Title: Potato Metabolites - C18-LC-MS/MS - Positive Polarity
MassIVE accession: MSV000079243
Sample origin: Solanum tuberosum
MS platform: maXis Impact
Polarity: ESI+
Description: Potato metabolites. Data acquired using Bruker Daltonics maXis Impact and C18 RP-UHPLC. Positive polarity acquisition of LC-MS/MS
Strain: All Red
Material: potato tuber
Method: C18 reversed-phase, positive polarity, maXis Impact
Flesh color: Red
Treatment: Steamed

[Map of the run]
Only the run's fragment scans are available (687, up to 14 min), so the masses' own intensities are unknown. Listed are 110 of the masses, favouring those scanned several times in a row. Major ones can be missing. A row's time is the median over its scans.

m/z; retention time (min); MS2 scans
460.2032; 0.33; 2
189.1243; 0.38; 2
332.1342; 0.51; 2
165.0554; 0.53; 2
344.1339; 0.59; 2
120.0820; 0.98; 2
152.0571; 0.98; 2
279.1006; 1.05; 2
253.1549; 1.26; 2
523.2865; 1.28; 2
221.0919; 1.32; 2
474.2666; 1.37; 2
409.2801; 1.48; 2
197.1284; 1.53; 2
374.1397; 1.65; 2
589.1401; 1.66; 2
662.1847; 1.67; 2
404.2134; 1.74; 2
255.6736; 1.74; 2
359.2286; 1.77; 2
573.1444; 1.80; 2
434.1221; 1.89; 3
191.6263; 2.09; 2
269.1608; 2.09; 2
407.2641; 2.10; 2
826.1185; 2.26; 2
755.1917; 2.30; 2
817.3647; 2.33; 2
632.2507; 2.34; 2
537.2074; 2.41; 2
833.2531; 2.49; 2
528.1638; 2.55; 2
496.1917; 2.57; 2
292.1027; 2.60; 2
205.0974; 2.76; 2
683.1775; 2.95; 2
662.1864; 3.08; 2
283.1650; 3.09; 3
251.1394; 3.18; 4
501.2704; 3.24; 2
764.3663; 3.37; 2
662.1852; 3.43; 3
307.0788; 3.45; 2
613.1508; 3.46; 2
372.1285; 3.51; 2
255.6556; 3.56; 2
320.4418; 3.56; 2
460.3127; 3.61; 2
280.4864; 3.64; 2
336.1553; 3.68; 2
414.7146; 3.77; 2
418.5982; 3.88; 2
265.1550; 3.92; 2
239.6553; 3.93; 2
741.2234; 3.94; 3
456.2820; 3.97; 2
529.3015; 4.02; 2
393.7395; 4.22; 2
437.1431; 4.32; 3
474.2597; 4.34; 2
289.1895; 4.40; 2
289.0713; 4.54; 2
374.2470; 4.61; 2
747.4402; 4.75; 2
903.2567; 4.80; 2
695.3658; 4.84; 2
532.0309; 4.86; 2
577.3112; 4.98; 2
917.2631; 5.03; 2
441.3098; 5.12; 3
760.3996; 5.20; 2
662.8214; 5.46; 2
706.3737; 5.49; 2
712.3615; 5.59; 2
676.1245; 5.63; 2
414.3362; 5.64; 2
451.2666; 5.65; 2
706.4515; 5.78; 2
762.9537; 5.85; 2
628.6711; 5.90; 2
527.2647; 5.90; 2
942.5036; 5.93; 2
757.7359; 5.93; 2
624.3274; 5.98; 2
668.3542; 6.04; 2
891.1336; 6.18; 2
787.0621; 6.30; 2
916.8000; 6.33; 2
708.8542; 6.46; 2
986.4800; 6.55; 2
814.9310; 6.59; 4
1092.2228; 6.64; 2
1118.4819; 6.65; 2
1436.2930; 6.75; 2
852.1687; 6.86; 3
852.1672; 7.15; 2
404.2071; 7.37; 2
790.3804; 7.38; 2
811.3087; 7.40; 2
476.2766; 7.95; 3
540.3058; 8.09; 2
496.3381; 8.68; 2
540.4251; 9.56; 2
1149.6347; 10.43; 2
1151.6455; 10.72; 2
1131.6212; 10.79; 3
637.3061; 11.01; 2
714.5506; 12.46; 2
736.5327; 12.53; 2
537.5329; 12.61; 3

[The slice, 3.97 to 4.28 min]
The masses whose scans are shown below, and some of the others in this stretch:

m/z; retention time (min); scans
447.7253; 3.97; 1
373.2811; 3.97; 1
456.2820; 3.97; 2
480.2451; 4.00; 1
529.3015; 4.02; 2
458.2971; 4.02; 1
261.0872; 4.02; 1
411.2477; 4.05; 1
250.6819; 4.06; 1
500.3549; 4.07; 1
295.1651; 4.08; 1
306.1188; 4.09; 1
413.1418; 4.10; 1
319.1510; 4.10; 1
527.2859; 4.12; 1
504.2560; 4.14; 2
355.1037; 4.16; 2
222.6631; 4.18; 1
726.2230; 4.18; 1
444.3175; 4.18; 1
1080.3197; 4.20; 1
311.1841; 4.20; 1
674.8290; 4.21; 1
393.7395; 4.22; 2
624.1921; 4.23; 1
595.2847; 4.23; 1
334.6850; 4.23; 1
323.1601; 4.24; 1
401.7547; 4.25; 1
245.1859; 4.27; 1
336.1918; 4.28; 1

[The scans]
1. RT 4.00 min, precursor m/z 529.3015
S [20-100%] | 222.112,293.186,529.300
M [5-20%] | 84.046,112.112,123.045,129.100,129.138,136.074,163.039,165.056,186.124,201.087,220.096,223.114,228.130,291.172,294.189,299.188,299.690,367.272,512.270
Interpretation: Likely formula C28H40N4O6 ([M+H]+, ion C28H41N4O6+). Class: Phenols.
Fragment ions: 112.112 C7H14N+; 123.045 C7H7O2+; 129.138 C7H17N2+; 163.039 C9H7O3+; 186.124 C8H16N3O2+; 201.087 C8H13N2O4+; 220.096 C12H14NO3+; 222.112 C12H16NO3+; 293.186 C16H25N2O3+; 299.188 C17H23N4O+; 529.300 precursor

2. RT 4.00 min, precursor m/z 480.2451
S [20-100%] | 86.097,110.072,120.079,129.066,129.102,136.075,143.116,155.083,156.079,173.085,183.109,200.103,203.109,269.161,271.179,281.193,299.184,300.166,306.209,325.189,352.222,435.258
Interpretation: Likely formula C22H33N5O7 ([M+H]+, ion C22H34N5O7+). Class: Polypeptides. This scan alone may not settle the call.
Possible structures for C22H33N5O7 [M+H]+ (probability): CC(N)C(=O)NCC(=O)NC(C)C(=O)NC(C(=O)NC(Cc1ccc(O)cc1)C(=O)O)C(C)C (in silico) (12%); CC(NC(=O)C(N)CCC(N)=O)C(=O)NC(C(=O)NC(Cc1ccc(O)cc1)C(=O)O)C(C)C (in silico) (3%); not listed (85%)
Fragment ions: 86.097 C5H12N+; 110.072 C5H8N3+; 129.066 C5H9N2O2+; 183.109 C4H15N4O4+; 200.103 C8H14N3O3+; 271.179 C17H23N2O+; 300.166 C12H22N5O4+ (loss of C10H12O3); 352.222 C18H30N3O4+ (loss of C4H4N2O3)

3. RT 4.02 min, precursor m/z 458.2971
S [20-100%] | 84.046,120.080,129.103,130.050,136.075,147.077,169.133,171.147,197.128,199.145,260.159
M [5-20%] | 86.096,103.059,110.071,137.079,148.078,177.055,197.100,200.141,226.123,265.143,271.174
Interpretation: Tentatively CCC(C)C(NC(=O)C(NC(=O)C(N)C(C)C)C(C)C)C(=O)NC(CCC(N)=O)C(=O)O or a related isomer (C21H39N5O6, [M+H]+). This scan alone may not settle the call.
Possible structures for C21H39N5O6 [M+H]+ (probability): CCC(C)C(NC(=O)C(NC(=O)C(N)C(C)C)C(C)C)C(=O)NC(CCC(N)=O)C(=O)O (24%); CC(C)CC(NC(=O)C(NC(=O)C(N)C(C)C)C(C)C)C(=O)NC(CCC(N)=O)C(=O)O (in silico) (9%); not listed (67%)
Fragment ions: 84.046 C4H6NO+; 86.096 C5H12N+; 110.071 C5H8N3+; 130.050 C5H8NO3+; 136.075 C8H10NO+; 147.077 C5H11N2O3+; 169.133 C9H17N2O+; 177.055 C10H9O3+; 197.128 C10H17N2O2+; 199.145 C10H19N2O2+; 226.123 C15H16NO+; 260.159 C11H22N3O4+ (loss of C10H18N2O2); 265.143 C15H21O4+ (loss of C6H19N5O2); 271.174 C12H23N4O3+ (loss of C9H17NO3)

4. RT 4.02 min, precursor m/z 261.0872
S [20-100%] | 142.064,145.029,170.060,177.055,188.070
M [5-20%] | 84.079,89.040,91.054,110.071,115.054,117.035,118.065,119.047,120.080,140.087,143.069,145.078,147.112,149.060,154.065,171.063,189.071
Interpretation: Tentative formulas, best first: C13H13N2O4+ 0.71. Top candidate: [M+H]+ of C13H12N2O4. Under C13H13N2O4+: fragments: 188.070 C11H10NO2+, 177.055 C10H9O3+, 170.060 C11H8NO+, 154.065 C11H8N+, 149.060 C9H9O2+, 145.029 C9H5O2+, 142.064 C10H8N+, 118.065 C8H8N+, 115.054 C9H7+, 91.054 C7H7+. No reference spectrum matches.

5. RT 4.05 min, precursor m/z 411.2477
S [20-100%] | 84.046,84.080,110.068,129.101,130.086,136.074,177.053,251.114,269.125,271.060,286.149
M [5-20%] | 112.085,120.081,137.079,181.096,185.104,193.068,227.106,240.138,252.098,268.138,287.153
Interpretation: Best ion formula, uncertain: C21H35N2O6+. The call may need more than this one scan.

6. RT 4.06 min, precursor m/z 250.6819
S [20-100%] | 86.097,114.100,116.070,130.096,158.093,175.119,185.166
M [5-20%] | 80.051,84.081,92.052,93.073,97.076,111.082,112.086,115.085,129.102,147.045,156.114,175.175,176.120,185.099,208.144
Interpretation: No confident formula. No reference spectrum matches.

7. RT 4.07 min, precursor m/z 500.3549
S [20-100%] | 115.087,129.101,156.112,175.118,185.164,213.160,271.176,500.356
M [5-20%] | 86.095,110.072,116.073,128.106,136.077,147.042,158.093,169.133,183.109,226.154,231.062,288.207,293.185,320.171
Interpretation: By mass alone: 115.087 C5H11N2O+, 86.095 C5H12N+. Commonly read as 86.095 (leucine or isoleucine immonium), though other structures fit. No confident formula. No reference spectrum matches.

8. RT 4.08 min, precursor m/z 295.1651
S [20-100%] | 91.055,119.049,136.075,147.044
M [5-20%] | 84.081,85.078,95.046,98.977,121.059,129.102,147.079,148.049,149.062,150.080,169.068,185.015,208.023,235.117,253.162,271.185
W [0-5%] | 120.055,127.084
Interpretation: Best ion formula, uncertain: C15H23N2O4+.
Fragment ions: 84.081 C5H10N+; 91.055 C7H7+; 119.049 C8H7O+ (loss of C7H16N2O3); 136.075 C8H10NO+ (loss of C7H13NO3); 147.044 C9H7O2+ (loss of C6H16N2O2); 147.079 C10H11O+ (loss of C5H12N2O3)

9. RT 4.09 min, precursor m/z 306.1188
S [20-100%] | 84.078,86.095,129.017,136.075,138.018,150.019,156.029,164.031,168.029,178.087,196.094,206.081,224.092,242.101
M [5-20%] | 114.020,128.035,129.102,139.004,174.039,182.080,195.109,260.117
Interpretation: Likely formula C12H19NO8 ([M+H]+, ion C12H20NO8+). Class: Carboxylic acids and derivatives.
Possible structures for C12H19NO8 [M+H]+ (probability): CC(C)CC(NC(=O)C(O)(CC(=O)O)CC(=O)O)C(=O)O (in silico) (6%); CCC(C)C(NC(=O)C(O)(CC(=O)O)CC(=O)O)C(=O)O (in silico) (4%); not listed (90%)
Fragment ions: 128.035 C5H6NO3+ (loss of C7H14O5); 129.017 C5H5O4+ (loss of C7H15NO4); 136.075 C8H10NO+ (loss of C4H10O7); 138.018 C6H4NO3+; 150.019 C7H4NO3+; 156.029 C6H6NO4+ (loss of C6H14O4); 168.029 C7H6NO4+; 174.039 C6H8NO5+ (loss of C6H12O3); 178.087 C10H12NO2+; 182.080 C9H12NO3+ (loss of C3H8O5); 206.081 C11H12NO3+; 224.092 C11H14NO4+; 242.101 C11H16NO5+ (loss of CH2O2 + H2O)

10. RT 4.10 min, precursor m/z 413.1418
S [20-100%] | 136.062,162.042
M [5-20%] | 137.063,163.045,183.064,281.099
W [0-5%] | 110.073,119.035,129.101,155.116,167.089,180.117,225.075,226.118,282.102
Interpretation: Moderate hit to N6-Threonylcarbamoyladenosine, CC(O)C(NC(=O)Nc1ncnc2c1ncn2C1OC(CO)C(O)C1O)C(=O)O; C15H20N6O8 as [M+H]+. The formula is firmer than the structure. Belongs to Nucleosides, nucleotides, and analogues > Purine nucleosides.
Fragment ions: 119.035 C5H3N4+; 136.062 C5H6N5+; 162.042 C6H4N5O+; 281.099 C10H13N6O4+ (loss of C5H8O4)

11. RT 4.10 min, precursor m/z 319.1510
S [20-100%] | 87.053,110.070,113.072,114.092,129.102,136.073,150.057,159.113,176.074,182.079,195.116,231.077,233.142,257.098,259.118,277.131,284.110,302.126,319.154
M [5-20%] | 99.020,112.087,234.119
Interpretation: Best ion formula, uncertain: C14H19N6O3+. This scan alone may not settle the call.
Fragment ions: 99.020 C3H3N2O2+; 110.070 C5H8N3+; 112.087 C5H10N3+; 114.092 C6H12NO+; 159.113 C7H15N2O2+ (loss of C7H4N4O); 231.077 C12H11N2O3+ (loss of C2H8N4); 233.142 C12H17N4O+ (loss of C2H2N2O2); 259.118 C13H15N4O2+ (loss of CH4N2O); 277.131 C13H17N4O3+ (loss of CH2N2); 302.126 C14H16N5O3+ (loss of NH3); 319.154 precursor

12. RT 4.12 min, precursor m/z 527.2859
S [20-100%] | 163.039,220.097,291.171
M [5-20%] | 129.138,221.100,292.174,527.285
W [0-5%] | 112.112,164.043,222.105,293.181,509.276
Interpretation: [M+H]+ of C28H38N4O6; best candidate, uncertain: O=C(C=Cc1ccc(O)c(O)c1)NCCCNCCCCNCCCNC(=O)C=Cc1ccc(O)c(O)c1. Class: Cinnamic acids and derivatives.
Possible structures for C28H38N4O6 [M+H]+ (probability): O=C(C=Cc1ccc(O)c(O)c1)NCCCNCCCCNCCCNC(=O)C=Cc1ccc(O)c(O)c1 (64%); NCCCNCCCCN(CCCNC(=O)C=Cc1ccc(O)c(O)c1)C(=O)C=Cc1ccc(O)c(O)c1 (4%); NCCCN(CCCCN(CCCN)C(=O)C=Cc1ccc(O)c(O)c1)C(=O)C=Cc1ccc(O)c(O)c1 (4%); not listed (28%)
Fragment ions: 112.112 C7H14N+; 129.138 C7H17N2+; 163.039 C9H7O3+; 220.097 C12H14NO3+; 291.171 C16H23N2O3+; 527.285 precursor

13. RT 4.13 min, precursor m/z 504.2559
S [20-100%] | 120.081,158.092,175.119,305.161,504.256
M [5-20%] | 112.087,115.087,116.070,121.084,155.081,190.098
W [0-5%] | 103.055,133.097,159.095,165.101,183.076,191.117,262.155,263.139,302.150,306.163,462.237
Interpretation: Likely formula C23H33N7O6 ([M+H]+, ion C23H34N7O6+).
Possible structures for C23H33N7O6 [M+H]+ (probability): CC(NC(=O)C1CCC(=O)N1)C(=O)NC(Cc1ccccc1)C(=O)NC(CCCNC(=N)N)C(=O)O (in silico) (22%); not listed (78%)
Fragment ions: 112.087 C5H10N3+; 115.087 C5H11N2O+; 116.070 C5H10NO2+; 155.081 C7H11N2O2+; 158.092 C6H12N3O2+; 175.119 C6H15N4O2+; 183.076 C8H11N2O3+; 190.098 C10H12N3O+; 305.161 C15H21N4O3+ (loss of C8H13N3O3); 504.256 precursor

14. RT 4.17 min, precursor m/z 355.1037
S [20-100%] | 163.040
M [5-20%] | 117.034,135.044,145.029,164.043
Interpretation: Chlorogenic Acid, C16H18O9, [M+H]+, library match (level 2). SMILES O=C(C=Cc1ccc(O)c(O)c1)OC1CC(O)(C(=O)O)CC(O)C1O The isomer Cryptochlorogenic acid (O=C(C=Cc1ccc(O)c(O)c1)OC1C(O)CC(O)(C(=O)O)CC1O) fits about as well.
Fragment ions: 117.034 C8H5O+; 135.044 C8H7O2+; 145.029 C9H5O2+; 163.040 C9H7O3+ (loss of C7H12O6)

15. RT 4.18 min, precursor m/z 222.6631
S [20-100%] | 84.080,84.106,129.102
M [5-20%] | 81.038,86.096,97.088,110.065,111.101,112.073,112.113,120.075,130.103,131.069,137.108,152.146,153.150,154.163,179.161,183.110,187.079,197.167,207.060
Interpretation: No confident formula. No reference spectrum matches.

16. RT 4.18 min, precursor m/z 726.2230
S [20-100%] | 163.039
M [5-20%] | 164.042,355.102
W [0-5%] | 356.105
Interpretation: Elutes with scan 14, and the two masses fit one molecule, C16H18O9, as [M+H]+ there and [2M+NH4]+ here. So this ion is probably C32H40NO18+.
Fragment ions: 163.039 C9H7O3+; 355.102 C16H19O9+

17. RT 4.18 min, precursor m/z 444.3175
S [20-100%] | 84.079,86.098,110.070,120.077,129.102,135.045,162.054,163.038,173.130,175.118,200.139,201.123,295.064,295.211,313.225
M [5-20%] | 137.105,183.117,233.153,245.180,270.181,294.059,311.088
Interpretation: Likely formula C21H41N5O5 ([M+H]+, ion C21H42N5O5+). Class: Polypeptides. This scan alone may not settle the call.
Fragment ions: 84.079 C5H10N+; 110.070 C5H8N3+; 135.045 C8H7O2+; 163.038 C9H7O3+; 175.118 C6H15N4O2+; 183.117 C14H15+; 200.139 C9H18N3O2+; 201.123 C9H17N2O3+; 233.153 C15H21O2+; 270.181 C13H24N3O3+ (loss of C8H18N2O2)

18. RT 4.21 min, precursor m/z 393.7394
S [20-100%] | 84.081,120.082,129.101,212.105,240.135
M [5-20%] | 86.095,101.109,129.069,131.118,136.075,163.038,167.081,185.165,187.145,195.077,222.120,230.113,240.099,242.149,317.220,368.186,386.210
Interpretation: By mass alone: 101.109 C5H13N2+, 86.095 C5H12N+, 84.081 C5H10N+. Commonly read as 86.095 (leucine or isoleucine immonium), 84.081 (lysine or pipecolate immonium), though other structures fit. No confident formula. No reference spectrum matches.

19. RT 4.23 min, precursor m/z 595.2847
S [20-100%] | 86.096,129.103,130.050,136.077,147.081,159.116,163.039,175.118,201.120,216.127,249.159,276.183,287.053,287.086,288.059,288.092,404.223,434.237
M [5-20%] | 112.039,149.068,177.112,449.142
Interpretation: By mass alone: 136.077 C8H10NO+, 86.096 C5H12N+. Commonly read as 136.077 (tyrosine immonium), 86.096 (leucine or isoleucine immonium), though other structures fit. No confident formula. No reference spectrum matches.

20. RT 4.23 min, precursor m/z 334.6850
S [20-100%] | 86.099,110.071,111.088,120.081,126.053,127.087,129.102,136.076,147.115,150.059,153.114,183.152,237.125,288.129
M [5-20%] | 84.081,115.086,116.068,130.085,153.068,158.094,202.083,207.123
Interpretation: By mass alone: 115.086 C5H11N2O+, 84.081 C5H10N+. Commonly read as 84.081 (lysine or pipecolate immonium), though other structures fit. No confident formula. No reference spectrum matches.

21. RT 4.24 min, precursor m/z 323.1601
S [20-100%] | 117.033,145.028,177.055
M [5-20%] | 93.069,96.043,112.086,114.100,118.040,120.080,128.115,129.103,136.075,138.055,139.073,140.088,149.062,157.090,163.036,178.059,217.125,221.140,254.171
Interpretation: Likely formula C16H22N2O5 ([M+H]+, ion C16H23N2O5+).
Fragment ions: 93.069 C7H9+; 96.043 C5H6NO+; 117.033 C8H5O+; 136.075 C8H10NO+ (loss of C8H13NO4); 138.055 C7H8NO2+ (loss of C9H15NO3); 145.028 C9H5O2+ (loss of C7H18N2O3); 177.055 C10H9O3+ (loss of C6H14N2O2)

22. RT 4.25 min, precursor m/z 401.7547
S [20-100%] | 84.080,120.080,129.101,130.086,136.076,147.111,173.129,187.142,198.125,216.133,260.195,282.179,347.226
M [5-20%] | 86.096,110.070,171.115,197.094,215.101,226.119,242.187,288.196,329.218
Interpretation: By mass alone: 147.111 C6H15N2O2+, 86.096 C5H12N+, 84.080 C5H10N+. Commonly read as 86.096 (leucine or isoleucine immonium), 84.080 (lysine or pipecolate immonium), though other structures fit. No confident formula. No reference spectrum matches.

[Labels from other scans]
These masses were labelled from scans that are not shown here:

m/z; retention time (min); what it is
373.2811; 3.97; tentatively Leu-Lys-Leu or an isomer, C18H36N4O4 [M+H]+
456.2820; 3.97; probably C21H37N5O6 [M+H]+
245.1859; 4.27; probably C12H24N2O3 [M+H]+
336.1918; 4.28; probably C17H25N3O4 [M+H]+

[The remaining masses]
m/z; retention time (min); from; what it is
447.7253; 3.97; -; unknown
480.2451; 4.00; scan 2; probably C22H33N5O7 [M+H]+
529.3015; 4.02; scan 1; probably C28H40N4O6 [M+H]+
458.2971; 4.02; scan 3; tentatively CCC(C)C(NC(=O)C(NC(=O)C(N)C(C)C)C(C)C)C(=O)NC(CCC(N)=O)C(=O)O or an isomer, C21H39N5O6 [M+H]+
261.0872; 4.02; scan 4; unknown
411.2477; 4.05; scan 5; tentatively C21H35N2O6+
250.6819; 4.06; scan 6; unknown
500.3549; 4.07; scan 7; unknown
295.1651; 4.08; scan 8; tentatively C15H23N2O4+
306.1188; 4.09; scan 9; probably C12H19NO8 [M+H]+
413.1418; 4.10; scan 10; tentatively N6-Threonylcarbamoyladenosine or an isomer, C15H20N6O8 [M+H]+
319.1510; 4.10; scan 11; tentatively C14H19N6O3+
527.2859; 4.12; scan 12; tentatively O=C(C=Cc1ccc(O)c(O)c1)NCCCNCCCCNCCCNC(=O)C=Cc1ccc(O)c(O)c1, C28H38N4O6 [M+H]+
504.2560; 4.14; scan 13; probably C23H33N7O6 [M+H]+
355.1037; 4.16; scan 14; putatively Chlorogenic Acid or an isomer, C16H18O9 [M+H]+
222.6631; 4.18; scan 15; unknown
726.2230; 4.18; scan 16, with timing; probably [2M+NH4]+ of the molecule that gives 355.1037 (putatively Chlorogenic Acid or an isomer)
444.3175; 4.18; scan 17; probably C21H41N5O5 [M+H]+
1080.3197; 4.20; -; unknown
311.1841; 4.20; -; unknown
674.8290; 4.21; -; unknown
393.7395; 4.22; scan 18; unknown
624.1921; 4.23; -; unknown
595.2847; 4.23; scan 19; unknown
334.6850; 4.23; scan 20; unknown
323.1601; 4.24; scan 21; probably C16H22N2O5 [M+H]+
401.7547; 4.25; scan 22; unknown

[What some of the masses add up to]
- At 4.16 min, 2 masses probably come from one molecule, putatively Chlorogenic Acid or an isomer (C16H18O9): 355.1037 [M+H]+ and 726.2230 [2M+NH4]+.